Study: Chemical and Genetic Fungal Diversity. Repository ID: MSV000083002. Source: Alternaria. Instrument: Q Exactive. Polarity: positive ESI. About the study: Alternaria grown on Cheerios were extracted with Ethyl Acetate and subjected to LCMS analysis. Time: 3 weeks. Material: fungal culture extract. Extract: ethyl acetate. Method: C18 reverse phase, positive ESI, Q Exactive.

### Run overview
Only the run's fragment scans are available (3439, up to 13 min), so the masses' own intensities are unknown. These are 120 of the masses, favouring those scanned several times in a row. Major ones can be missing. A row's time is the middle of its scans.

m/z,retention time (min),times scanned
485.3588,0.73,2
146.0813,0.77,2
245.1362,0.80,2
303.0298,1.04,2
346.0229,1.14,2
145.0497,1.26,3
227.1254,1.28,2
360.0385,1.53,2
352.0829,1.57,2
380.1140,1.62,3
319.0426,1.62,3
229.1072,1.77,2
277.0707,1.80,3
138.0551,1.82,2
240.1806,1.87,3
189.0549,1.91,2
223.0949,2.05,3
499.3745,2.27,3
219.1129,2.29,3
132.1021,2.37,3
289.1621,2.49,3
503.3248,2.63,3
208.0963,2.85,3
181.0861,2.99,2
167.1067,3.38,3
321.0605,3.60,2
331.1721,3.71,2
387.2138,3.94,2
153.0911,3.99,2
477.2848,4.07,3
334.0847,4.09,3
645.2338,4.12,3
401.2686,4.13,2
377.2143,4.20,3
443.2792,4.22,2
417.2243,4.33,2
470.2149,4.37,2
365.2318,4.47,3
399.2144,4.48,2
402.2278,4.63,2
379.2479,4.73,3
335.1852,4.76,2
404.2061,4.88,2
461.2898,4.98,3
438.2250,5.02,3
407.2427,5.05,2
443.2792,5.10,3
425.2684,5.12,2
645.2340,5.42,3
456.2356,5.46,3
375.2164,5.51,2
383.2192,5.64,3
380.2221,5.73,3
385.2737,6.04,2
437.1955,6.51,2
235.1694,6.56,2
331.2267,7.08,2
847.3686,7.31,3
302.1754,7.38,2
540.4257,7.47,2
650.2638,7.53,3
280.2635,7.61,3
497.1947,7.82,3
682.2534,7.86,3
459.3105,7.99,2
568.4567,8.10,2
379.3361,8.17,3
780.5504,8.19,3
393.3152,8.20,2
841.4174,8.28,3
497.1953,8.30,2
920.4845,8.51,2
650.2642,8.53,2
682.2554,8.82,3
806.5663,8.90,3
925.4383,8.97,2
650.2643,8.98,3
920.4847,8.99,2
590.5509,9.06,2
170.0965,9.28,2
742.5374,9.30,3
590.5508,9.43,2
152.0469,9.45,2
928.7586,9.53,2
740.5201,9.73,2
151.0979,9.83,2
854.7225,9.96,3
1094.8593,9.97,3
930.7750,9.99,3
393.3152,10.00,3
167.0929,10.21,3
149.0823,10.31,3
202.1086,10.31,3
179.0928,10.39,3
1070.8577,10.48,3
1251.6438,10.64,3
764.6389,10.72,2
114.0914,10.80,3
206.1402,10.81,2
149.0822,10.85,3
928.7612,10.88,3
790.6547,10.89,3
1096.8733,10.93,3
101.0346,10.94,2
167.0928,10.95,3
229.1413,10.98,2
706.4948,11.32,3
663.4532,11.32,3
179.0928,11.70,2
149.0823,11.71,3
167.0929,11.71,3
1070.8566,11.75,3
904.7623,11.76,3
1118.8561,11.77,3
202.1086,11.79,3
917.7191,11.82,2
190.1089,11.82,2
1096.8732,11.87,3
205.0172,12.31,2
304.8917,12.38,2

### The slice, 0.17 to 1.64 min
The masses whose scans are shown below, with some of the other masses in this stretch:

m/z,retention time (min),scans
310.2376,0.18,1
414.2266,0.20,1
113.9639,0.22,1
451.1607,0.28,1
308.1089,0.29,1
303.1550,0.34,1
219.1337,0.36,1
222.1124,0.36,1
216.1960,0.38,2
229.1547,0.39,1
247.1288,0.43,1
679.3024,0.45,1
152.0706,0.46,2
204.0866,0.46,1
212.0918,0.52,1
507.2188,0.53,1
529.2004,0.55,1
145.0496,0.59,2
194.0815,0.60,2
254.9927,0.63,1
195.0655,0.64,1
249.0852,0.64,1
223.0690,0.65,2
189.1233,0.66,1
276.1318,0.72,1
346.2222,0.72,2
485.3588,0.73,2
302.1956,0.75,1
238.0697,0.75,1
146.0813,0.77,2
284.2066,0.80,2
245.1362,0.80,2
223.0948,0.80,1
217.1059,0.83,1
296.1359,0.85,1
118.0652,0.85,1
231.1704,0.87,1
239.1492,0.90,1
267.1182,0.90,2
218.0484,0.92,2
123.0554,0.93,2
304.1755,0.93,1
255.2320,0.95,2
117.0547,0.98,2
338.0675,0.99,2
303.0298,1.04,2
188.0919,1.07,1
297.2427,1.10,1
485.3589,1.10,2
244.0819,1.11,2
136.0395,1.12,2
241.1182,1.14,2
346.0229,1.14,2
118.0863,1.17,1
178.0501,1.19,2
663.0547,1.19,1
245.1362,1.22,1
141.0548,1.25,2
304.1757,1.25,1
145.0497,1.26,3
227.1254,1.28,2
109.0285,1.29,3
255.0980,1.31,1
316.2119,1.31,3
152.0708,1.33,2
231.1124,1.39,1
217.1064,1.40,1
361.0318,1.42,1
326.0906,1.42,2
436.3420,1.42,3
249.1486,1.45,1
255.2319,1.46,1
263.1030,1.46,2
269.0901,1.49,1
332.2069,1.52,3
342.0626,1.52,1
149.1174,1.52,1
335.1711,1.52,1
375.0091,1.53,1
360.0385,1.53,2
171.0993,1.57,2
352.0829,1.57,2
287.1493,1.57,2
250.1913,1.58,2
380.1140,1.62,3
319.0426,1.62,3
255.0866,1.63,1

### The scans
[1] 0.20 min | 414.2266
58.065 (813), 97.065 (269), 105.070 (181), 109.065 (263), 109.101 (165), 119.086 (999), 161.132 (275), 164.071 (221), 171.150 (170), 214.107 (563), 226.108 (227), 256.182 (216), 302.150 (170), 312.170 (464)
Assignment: Small ions: 171.150 C9H19N2O+, 161.132 C12H17+, 119.086 C9H11+, 109.101 C8H13+, 109.065 C7H9O+, 105.070 C8H9+, 97.065 C6H9O+, 58.065 C3H8N+. No formula scored well. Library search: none.

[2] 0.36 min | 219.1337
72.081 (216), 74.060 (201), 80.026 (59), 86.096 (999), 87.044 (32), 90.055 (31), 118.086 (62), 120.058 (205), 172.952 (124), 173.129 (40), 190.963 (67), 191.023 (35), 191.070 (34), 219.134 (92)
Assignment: C9H19N2O4+; most likely C9H18N2O4 as [M+H]+. No structure assigned. Confidence 0.96. Likely class: Carboxylic acids and derivatives.
Structure candidates for C9H18N2O4 [M+H]+, most likely first: Leu-Ser, CC(C)CC(N)C(=O)NC(CO)C(=O)O 14%; isoleucylserine, CCC(C)C(N)C(=O)NC(CO)C(=O)O 7%; something else 79%
Annotated peaks: 219.134 = C9H19N2O4+ precursor; 173.129 = C8H17N2O2+ (loss of CH2O2); 120.058 = C8H8O+•; 118.086 = C5H12NO2+ (loss of C4H7NO2); 86.096 = C5H12N+ (loss of C4H7NO4); 74.060 = C3H8NO+ (loss of C6H11NO3); 72.081 = C4H10N+ (loss of C5H9NO4)

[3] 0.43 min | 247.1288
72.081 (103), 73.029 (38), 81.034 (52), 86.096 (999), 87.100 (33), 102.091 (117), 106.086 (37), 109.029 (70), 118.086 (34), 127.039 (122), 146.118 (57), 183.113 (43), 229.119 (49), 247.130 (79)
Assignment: C10H19N2O5+; most likely C10H18N2O5 as [M+H]+. No structure assigned. Confidence 0.97. Likely class: Carboxylic acids and derivatives.
Structure candidates for C10H18N2O5 [M+H]+, most likely first: Ile-Asp, CCC(C)C(N)C(=O)NC(CC(=O)O)C(=O)O 10%; Leu-Asp, CC(C)CC(N)C(=O)NC(CC(=O)O)C(=O)O 9%; something else 81%
Annotated peaks: 247.130 = C10H19N2O5+ precursor; 229.119 = C10H17N2O4+ (loss of H2O); 183.113 = C9H15N2O2+ (loss of CH2O2 + H2O); 146.118 = C7H16NO2+ (loss of C3H3NO3); 127.039 = C6H7O3+ (loss of C4H12N2O2); 109.029 = C6H5O2+; 102.091 = C5H12NO+ (loss of C5H7NO4); 86.096 = C5H12N+ (loss of C5H7NO5); 81.034 = C5H5O+ (loss of C5H14N2O4); 72.081 = C4H10N+ (loss of C6H9NO5)

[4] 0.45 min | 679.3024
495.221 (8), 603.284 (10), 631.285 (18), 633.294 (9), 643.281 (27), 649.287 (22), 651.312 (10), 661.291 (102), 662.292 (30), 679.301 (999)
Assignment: Precursor loses H2O to 661.291, 2 H2O to 643.281. Ranked ion formulas (unconfirmed): C40H43N2O8+, score 0.55. Top candidate: [M+H]+ of C40H42N2O8. Assuming C40H43N2O8+: peaks explained: 661.291 C40H41N2O7+, 643.281 C40H39N2O6+, 633.294 C39H41N2O6+, 603.284 C38H39N2O5+. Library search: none.

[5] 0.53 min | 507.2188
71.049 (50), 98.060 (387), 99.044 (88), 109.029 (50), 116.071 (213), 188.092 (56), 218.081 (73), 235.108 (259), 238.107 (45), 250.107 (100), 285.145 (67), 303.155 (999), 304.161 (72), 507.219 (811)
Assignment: C21H35N2O12+; most likely C21H34N2O12 as [M+H]+. No structure assigned. Confidence 0.98.
Structure candidates for C21H34N2O12 [M+H]+, most likely first: COC1=C(NC(CCC(N)=O)COC2OC(COC(C)=O)C(O)C(O)C2O)CC(O)(CO)CC1=O (in silico) 13%; something else 87%
Annotated peaks: 507.219 = C21H35N2O12+ precursor; 303.155 = C13H23N2O6+; 285.145 = C13H21N2O5+; 250.107 = C13H16NO4+; 238.107 = C12H16NO4+; 235.108 = C12H15N2O3+; 218.081 = C12H12NO3+; 188.092 = C8H14NO4+; 116.071 = C5H10NO2+; 109.029 = C6H5O2+; 99.044 = C5H7O2+; 98.060 = C5H8NO+; 71.049 = C4H7O+

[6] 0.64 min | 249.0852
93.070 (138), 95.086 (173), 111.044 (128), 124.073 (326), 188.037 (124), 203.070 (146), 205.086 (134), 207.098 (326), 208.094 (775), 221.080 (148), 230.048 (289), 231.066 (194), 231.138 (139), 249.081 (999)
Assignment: Small ions: 111.044 C6H7O2+, 95.086 C7H11+, 93.070 C7H9+. No formula scored well. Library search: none.

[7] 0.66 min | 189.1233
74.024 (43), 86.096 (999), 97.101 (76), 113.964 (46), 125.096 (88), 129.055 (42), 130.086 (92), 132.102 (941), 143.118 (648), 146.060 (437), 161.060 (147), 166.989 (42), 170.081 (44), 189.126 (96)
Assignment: [M+H]+ of C8H16N2O3. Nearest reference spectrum Gly-Leu, CC(C)CC(NC(=O)CN)C(=O)O; the fit is partial, so an isomer is as likely. The spectrum does not separate it from Gly-Ile (CCC(C)C(N=C(O)CN)C(=O)O). Class: Organic acids and derivatives > Carboxylic acids and derivatives.
Annotated peaks: 143.118 = C7H15N2O+ (loss of CH2O2); 132.102 = C6H14NO2+ (loss of C2H3NO); 86.096 = C5H12N+ (loss of C3H5NO3)

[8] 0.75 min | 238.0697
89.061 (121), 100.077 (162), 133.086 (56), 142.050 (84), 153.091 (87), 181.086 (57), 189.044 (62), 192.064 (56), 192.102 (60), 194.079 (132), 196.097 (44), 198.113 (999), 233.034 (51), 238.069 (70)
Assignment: Tentative composition C9H13NNaO5+. Another ion of the same compound would help confirm this. Some main peaks are unassigned, so the spectrum may be mixed.

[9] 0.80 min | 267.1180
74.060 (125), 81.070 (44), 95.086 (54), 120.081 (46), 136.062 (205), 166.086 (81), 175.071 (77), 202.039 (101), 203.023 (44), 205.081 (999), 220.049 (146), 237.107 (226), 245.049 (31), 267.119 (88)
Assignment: C8H16N6NaO3+; most likely C8H16N6O3 as [M+Na]+. No structure assigned. A better scan would help confirm this. Confidence 0.72.
Structure candidates for C8H16N6O3 [M+Na]+, most likely first: COCN(COC)c1nc(N)nc(NCO)n1 34%; COCNc1nc(NCO)nc(NCOC)n1 7%; COCNc1nc(N)nc(N(CO)COC)n1 4%; something else 55%
Annotated peaks: 267.119 = C8H16N6NaO3+ precursor; 237.107 = C7H14N6NaO2+ (loss of CH2O); 205.081 = C6H10N6NaO+ (loss of C2H6O2); 136.062 = C5H6N5+; 74.060 = C3H8NO+ (loss of C5H8N5NaO2)

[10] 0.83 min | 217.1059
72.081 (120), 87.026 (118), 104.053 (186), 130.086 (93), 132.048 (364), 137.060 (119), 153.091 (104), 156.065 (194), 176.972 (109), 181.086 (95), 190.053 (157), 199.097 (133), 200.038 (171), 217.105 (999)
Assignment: Precursor loses H2O to 199.097, 2 H2O to 181.086, CH2O2 + H2O to 153.091. Small ions: 72.081 C4H10N+. No formula scored well. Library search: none.

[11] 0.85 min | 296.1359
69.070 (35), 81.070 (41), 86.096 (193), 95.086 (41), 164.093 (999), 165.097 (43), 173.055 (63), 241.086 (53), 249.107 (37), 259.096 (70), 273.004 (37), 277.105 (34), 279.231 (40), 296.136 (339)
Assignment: Tentatively n6-ethyladenosine, CCNc1ncnc2c1ncn2C1OC(CO)C(O)C1O or a related isomer (C12H17N5O4, [M+H]+). Confidence 0.52. Likely class: Purine nucleosides.
Annotated peaks: 296.136 = C12H18N5O4+ precursor; 164.093 = C7H10N5+ (loss of C5H8O4); 95.086 = C7H11+; 86.096 = C5H12N+; 81.070 = C6H9+

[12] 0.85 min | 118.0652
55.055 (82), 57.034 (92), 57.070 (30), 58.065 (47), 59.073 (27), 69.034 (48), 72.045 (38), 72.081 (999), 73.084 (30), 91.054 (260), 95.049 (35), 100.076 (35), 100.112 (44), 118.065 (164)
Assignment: Tentative composition C8H8N+. Some main peaks are unassigned, so the spectrum may be mixed.

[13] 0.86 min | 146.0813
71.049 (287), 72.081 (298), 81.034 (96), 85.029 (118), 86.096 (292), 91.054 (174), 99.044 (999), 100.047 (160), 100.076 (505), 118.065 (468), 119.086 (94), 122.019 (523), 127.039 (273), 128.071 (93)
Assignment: C6H12NO3+; most likely C6H11NO3 as [M+H]+. No structure assigned. Confidence 0.81.
Annotated peaks: 128.071 = C6H10NO2+ (loss of H2O); 100.076 = C5H10NO+ (loss of CH2O2); 99.044 = C5H7O2+ (loss of CH5NO); 85.029 = C4H5O2+ (loss of C2H7NO); 81.034 = C5H5O+; 72.081 = C4H10N+ (loss of C2H2O3); 71.049 = C4H7O+ (loss of C2H5NO2)

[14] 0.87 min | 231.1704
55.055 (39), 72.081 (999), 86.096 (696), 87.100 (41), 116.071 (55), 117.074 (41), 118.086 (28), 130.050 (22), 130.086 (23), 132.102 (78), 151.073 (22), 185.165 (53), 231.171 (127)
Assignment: C11H23N2O3+; most likely C11H22N2O3 as [M+H]+. No structure assigned. Confidence 0.99.
Structure candidates for C11H22N2O3 [M+H]+, most likely first: Valylleucine, CC(C)CC(NC(=O)C(N)C(C)C)C(=O)O 14%; ValylIsoleucine, CCC(C)C(NC(=O)C(N)C(C)C)C(=O)O 6%; something else 80%
Annotated peaks: 231.171 = C11H23N2O3+ precursor; 185.165 = C10H21N2O+ (loss of CH2O2); 132.102 = C6H14NO2+ (loss of C5H9NO); 116.071 = C5H10NO2+ (loss of C6H13NO); 86.096 = C5H12N+ (loss of C6H11NO3); 72.081 = C4H10N+ (loss of C7H13NO3)

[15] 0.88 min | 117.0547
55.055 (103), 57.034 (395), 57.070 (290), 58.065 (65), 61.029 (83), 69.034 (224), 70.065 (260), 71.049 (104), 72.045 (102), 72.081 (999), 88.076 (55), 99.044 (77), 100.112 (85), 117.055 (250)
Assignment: Precursor loses CH2O2 to 71.049, C2H4O2 to 57.034. Small ions: 99.044 C5H7O2+, 72.045 C3H6NO+, 71.049 C4H7O+, 69.034 C4H5O+, 61.029 C2H5O2+, 57.070 C4H9+, 57.034 C3H5O+, 55.055 C4H7+. No formula scored well. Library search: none.

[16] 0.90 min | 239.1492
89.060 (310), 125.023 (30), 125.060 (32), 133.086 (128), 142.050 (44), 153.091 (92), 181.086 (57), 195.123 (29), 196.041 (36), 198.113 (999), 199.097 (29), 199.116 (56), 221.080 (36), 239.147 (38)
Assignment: Tentative composition C10H23O6+. Some main peaks are unassigned, so the spectrum may be mixed.

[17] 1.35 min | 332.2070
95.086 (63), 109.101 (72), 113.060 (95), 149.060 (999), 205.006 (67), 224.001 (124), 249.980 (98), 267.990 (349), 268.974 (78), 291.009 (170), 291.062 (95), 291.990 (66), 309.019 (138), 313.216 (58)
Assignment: C16H30NO6+; most likely C16H26O6 as [M+NH4]+. No structure assigned. A better scan would help confirm this. Confidence 0.72.
Annotated peaks: 149.060 = C9H9O2+; 113.060 = C6H9O2+; 109.101 = C8H13+; 95.086 = C7H11+

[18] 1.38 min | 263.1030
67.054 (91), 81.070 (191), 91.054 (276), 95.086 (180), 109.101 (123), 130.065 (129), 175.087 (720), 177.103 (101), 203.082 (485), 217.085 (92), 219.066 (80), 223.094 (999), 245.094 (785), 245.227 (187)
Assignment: C13H15N2O4+; most likely C13H14N2O4 as [M+H]+. No structure assigned.

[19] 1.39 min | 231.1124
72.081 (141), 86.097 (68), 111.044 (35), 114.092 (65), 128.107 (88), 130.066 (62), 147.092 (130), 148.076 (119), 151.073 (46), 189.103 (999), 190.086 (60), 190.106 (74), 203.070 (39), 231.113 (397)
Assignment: C13H15N2O2+; most likely C13H14N2O2 as [M+H]+. No structure assigned. Confidence 0.89.
Annotated peaks: 231.113 = C13H15N2O2+ precursor; 190.086 = C11H12NO2+ (loss of C2H3N); 189.103 = C11H13N2O+ (loss of C2H2O); 148.076 = C9H10NO+ (loss of C4H5NO); 147.092 = C9H11N2+ (loss of C4H4O2); 130.066 = C9H8N+ (loss of C4H7NO2); 72.081 = C4H10N+ (loss of C9H5NO2)

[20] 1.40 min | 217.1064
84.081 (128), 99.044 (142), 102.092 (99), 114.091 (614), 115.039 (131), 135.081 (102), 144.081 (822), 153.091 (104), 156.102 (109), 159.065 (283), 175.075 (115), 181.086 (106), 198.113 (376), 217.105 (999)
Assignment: Precursor loses 2 H2O to 181.086, CH2O2 + H2O to 153.091. Small ions: 159.065 C7H11O4+, 156.102 C8H14NO2+, 115.039 C5H7O3+, 114.091 C6H12NO+, 99.044 C5H7O2+, 84.081 C5H10N+. Possible markers: 84.081 (lysine or pipecolate immonium). No formula scored well. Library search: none.

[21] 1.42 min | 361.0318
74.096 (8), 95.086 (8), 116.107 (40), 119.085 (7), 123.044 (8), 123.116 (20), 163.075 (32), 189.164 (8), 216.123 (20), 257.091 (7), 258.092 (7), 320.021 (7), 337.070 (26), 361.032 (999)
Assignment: Small ions: 123.116 C9H15+, 123.044 C7H7O2+, 119.085 C9H11+, 116.107 C6H14NO+, 95.086 C7H11+, 74.096 C4H12N+. No formula scored well. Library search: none.

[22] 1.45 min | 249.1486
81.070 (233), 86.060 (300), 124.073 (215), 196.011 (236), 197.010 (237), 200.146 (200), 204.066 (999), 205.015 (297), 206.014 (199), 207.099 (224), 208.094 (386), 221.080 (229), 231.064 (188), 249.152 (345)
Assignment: The ion is C15H21O3+. Some main peaks are unassigned, so the spectrum may be mixed.

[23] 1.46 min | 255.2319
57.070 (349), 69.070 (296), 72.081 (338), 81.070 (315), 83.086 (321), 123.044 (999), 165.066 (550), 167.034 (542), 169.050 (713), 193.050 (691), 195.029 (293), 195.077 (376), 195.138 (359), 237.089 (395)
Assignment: The ion is C16H31O2+.

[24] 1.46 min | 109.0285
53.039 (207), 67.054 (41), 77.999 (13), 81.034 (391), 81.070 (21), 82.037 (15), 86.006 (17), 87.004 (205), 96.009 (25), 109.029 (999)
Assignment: [M+H-H2O]+ of C6H6O3; best candidate, uncertain: 5-Hydroxymethyl-2-furancarboxaldehyde, O=Cc1ccc(CO)o1. Confidence 0.55.
Structure candidates, most likely first: 5-Hydroxymethyl-2-furancarboxaldehyde, O=Cc1ccc(CO)o1 as [M+H-H2O]+ 55%; 1,4-benzoquinone, O=C1C=CC(=O)C=C1 as [M+H]+ 4%; something else 41%
Annotated peaks: 109.029 = C6H5O2+ precursor; 81.034 = C5H5O+ (loss of CO); 53.039 = C4H5+ (loss of C2O2)

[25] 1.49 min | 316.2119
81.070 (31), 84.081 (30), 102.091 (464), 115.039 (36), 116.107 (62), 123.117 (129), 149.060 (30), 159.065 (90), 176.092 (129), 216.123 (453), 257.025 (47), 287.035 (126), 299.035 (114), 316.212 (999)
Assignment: [M+H]+ of C16H29NO5; best candidate, uncertain: COC(=O)CCC(=O)OCCN1C(C)(C)CC(O)CC1(C)C. Confidence 0.58.
Structure candidates for C16H29NO5 [M+H]+, most likely first: COC(=O)CCC(=O)OCCN1C(C)(C)CC(O)CC1(C)C 58%; C=C(CC(=O)OC)OOCCN1C(C)(C)CC(O)CC1(C)C 7%; COC(=O)CCC(=O)OCCN1C(C)(C)CCC(O)C1(C)C 5%; something else 30%
Annotated peaks: 316.212 = C16H30NO5+ precursor; 216.123 = C10H18NO4+ (loss of C6H12O); 176.092 = C7H14NO4+ (loss of C9H16O); 159.065 = C7H11O4+ (loss of C9H19NO); 149.060 = C9H9O2+; 123.117 = C9H15+ (loss of C7H15NO5); 116.107 = C6H14NO+; 115.039 = C5H7O3+; 102.091 = C5H12NO+; 84.081 = C5H10N+; 81.070 = C6H9+

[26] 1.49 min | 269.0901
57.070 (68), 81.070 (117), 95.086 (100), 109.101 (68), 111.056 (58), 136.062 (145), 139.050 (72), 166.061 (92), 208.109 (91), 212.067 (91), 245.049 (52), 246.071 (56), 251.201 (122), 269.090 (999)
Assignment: Tentative composition C13H14N2NaO3+. Another ion of the same compound would help confirm this.

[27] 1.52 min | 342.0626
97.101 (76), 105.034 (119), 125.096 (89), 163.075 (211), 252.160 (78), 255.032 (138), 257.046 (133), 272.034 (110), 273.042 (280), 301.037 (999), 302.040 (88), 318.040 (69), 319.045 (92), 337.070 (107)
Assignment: Likely iron adduct ion: FeC13H20NO6+. Confidence 0.64.

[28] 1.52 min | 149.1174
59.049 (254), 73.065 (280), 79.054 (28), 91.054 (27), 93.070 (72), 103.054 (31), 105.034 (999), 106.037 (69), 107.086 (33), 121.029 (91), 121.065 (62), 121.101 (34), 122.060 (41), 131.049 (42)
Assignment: C7H17O3+; most likely C7H16O3 as [M+H]+. No structure assigned.

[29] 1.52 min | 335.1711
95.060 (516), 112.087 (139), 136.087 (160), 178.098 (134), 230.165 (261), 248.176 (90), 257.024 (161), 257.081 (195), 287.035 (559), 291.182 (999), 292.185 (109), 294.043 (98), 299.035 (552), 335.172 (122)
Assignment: Precursor loses CO2 to 291.182. Small ions: 136.087 C7H10N3+, 112.087 C5H10N3+, 95.060 C5H7N2+. No formula scored well. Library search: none.

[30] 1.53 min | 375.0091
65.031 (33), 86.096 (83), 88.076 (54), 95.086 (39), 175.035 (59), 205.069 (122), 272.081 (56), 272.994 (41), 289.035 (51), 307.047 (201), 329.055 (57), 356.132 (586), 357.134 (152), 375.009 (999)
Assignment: Small ions: 95.086 C7H11+, 88.076 C4H10NO+, 86.096 C5H12N+. No formula scored well. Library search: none.

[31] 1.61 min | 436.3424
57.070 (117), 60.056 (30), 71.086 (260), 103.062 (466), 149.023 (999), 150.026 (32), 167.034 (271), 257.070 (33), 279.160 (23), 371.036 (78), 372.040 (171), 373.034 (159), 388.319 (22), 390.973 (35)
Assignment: Tentative composition C26H46NO4+. A better scan would help confirm this. Confidence 0.72.
Structure candidates for C26H42O4 [M+NH4]+, most likely first: Diisononyl phthalate, CC(C)CCCCCCOC(=O)c1ccccc1C(=O)OCCCCCCC(C)C 16%; something else 84%
Annotated peaks: 167.034 = C8H7O4+; 149.023 = C8H5O3+; 71.086 = C5H11+; 57.070 = C4H9+

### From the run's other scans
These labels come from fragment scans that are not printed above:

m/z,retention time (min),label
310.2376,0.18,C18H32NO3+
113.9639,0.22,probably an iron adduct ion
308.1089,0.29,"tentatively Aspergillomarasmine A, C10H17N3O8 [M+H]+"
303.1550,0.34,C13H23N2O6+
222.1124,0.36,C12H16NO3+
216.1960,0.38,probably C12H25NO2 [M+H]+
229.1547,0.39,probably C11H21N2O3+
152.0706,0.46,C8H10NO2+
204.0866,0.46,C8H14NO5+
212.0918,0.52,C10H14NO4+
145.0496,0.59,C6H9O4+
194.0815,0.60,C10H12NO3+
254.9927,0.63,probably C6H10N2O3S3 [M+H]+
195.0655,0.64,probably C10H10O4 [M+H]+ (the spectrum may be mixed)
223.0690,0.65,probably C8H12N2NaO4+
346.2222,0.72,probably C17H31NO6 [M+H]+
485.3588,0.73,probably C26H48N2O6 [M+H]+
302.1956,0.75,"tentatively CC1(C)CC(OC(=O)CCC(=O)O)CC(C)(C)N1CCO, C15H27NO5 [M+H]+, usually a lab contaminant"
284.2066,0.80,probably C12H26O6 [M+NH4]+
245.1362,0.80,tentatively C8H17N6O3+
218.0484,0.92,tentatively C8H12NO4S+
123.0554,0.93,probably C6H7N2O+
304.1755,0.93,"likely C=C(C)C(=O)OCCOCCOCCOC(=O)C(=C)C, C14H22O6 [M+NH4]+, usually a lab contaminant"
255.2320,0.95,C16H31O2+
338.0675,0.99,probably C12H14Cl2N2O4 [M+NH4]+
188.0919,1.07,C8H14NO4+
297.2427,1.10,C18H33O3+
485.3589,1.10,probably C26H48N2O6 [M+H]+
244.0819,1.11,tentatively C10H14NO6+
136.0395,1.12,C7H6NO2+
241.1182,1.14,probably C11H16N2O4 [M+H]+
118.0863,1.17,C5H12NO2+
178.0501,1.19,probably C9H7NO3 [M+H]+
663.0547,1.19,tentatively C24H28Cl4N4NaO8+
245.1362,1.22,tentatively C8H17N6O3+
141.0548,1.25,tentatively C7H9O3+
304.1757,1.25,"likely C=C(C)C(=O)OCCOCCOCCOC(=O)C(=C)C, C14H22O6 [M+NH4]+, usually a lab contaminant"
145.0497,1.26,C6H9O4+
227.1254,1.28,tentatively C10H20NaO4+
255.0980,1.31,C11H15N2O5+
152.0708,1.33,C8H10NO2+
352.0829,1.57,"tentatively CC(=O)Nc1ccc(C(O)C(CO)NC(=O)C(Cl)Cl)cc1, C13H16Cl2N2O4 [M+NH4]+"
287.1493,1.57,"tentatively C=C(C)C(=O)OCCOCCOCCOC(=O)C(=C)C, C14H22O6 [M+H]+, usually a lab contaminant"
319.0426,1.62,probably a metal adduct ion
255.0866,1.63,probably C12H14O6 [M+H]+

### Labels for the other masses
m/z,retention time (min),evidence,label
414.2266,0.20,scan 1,no label
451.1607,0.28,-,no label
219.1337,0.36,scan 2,probably C9H18N2O4 [M+H]+
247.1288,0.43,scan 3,probably C10H18N2O5 [M+H]+
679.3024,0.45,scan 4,no label
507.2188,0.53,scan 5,probably C21H34N2O12 [M+H]+
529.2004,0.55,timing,probably [M+Na]+ of the molecule that gives 507.2188 (C21H34N2O12)
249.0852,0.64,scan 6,no label
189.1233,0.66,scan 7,"tentatively Gly-Leu or an isomer, C8H16N2O3 [M+H]+"
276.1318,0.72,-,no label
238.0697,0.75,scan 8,tentatively C9H13NNaO5+ (the spectrum may be mixed)
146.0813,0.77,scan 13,probably C6H11NO3 [M+H]+
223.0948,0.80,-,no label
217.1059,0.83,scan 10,no label
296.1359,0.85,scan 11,"tentatively n6-ethyladenosine or an isomer, C12H17N5O4 [M+H]+"
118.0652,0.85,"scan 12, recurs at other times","tentatively C8H8N+ (the spectrum may be mixed) (perhaps background, or a peak's tail)"
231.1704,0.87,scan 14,probably C11H22N2O3 [M+H]+
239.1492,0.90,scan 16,tentatively C10H23O6+ (the spectrum may be mixed)
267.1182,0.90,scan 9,probably C8H16N6O3 [M+Na]+
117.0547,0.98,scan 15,no label
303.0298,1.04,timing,probably [M+H-H2O]+ of the molecule that gives 338.0675 (C12H14Cl2N2O4)
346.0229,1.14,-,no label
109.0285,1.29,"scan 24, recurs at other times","tentatively 5-Hydroxymethyl-2-furancarboxaldehyde, C6H6O3 [M+H-H2O]+ (perhaps background, or a peak's tail)"
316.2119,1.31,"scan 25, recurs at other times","tentatively COC(=O)CCC(=O)OCCN1C(C)(C)CC(O)CC1(C)C, C16H29NO5 [M+H]+, usually a lab contaminant (perhaps background, or a peak's tail)"
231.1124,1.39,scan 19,probably C13H14N2O2 [M+H]+
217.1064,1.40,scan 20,no label
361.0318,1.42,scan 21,no label
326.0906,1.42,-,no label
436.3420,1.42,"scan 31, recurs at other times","tentatively C26H46NO4+ (perhaps background, or a peak's tail)"
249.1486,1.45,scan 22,probably C15H21O3+ (the spectrum may be mixed)
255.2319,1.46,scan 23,probably C16H31O2+
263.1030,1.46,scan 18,probably C13H14N2O4 [M+H]+
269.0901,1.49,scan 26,tentatively C13H14N2NaO3+
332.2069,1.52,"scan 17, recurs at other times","probably C16H26O6 [M+NH4]+ (perhaps background, or a peak's tail)"
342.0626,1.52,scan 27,probably an iron adduct ion
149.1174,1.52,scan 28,probably C7H16O3 [M+H]+
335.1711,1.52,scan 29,no label
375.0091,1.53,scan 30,no label
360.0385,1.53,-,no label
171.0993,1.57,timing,probably [M+Na]+ of the molecule that gives 149.1174 (C7H16O3)
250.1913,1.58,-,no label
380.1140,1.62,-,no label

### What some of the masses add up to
- At 0.53 min, 2 masses probably come from one molecule, C21H34N2O12: 507.2188 [M+H]+ and 529.2004 [M+Na]+.
- At 0.99 min, 2 masses probably come from one molecule, C12H14Cl2N2O4: 338.0675 [M+NH4]+ and 303.0298 [M+H-H2O]+.
- At 1.52 min, 2 masses probably come from one molecule, C7H16O3: 149.1174 [M+H]+ and 171.0993 [M+Na]+.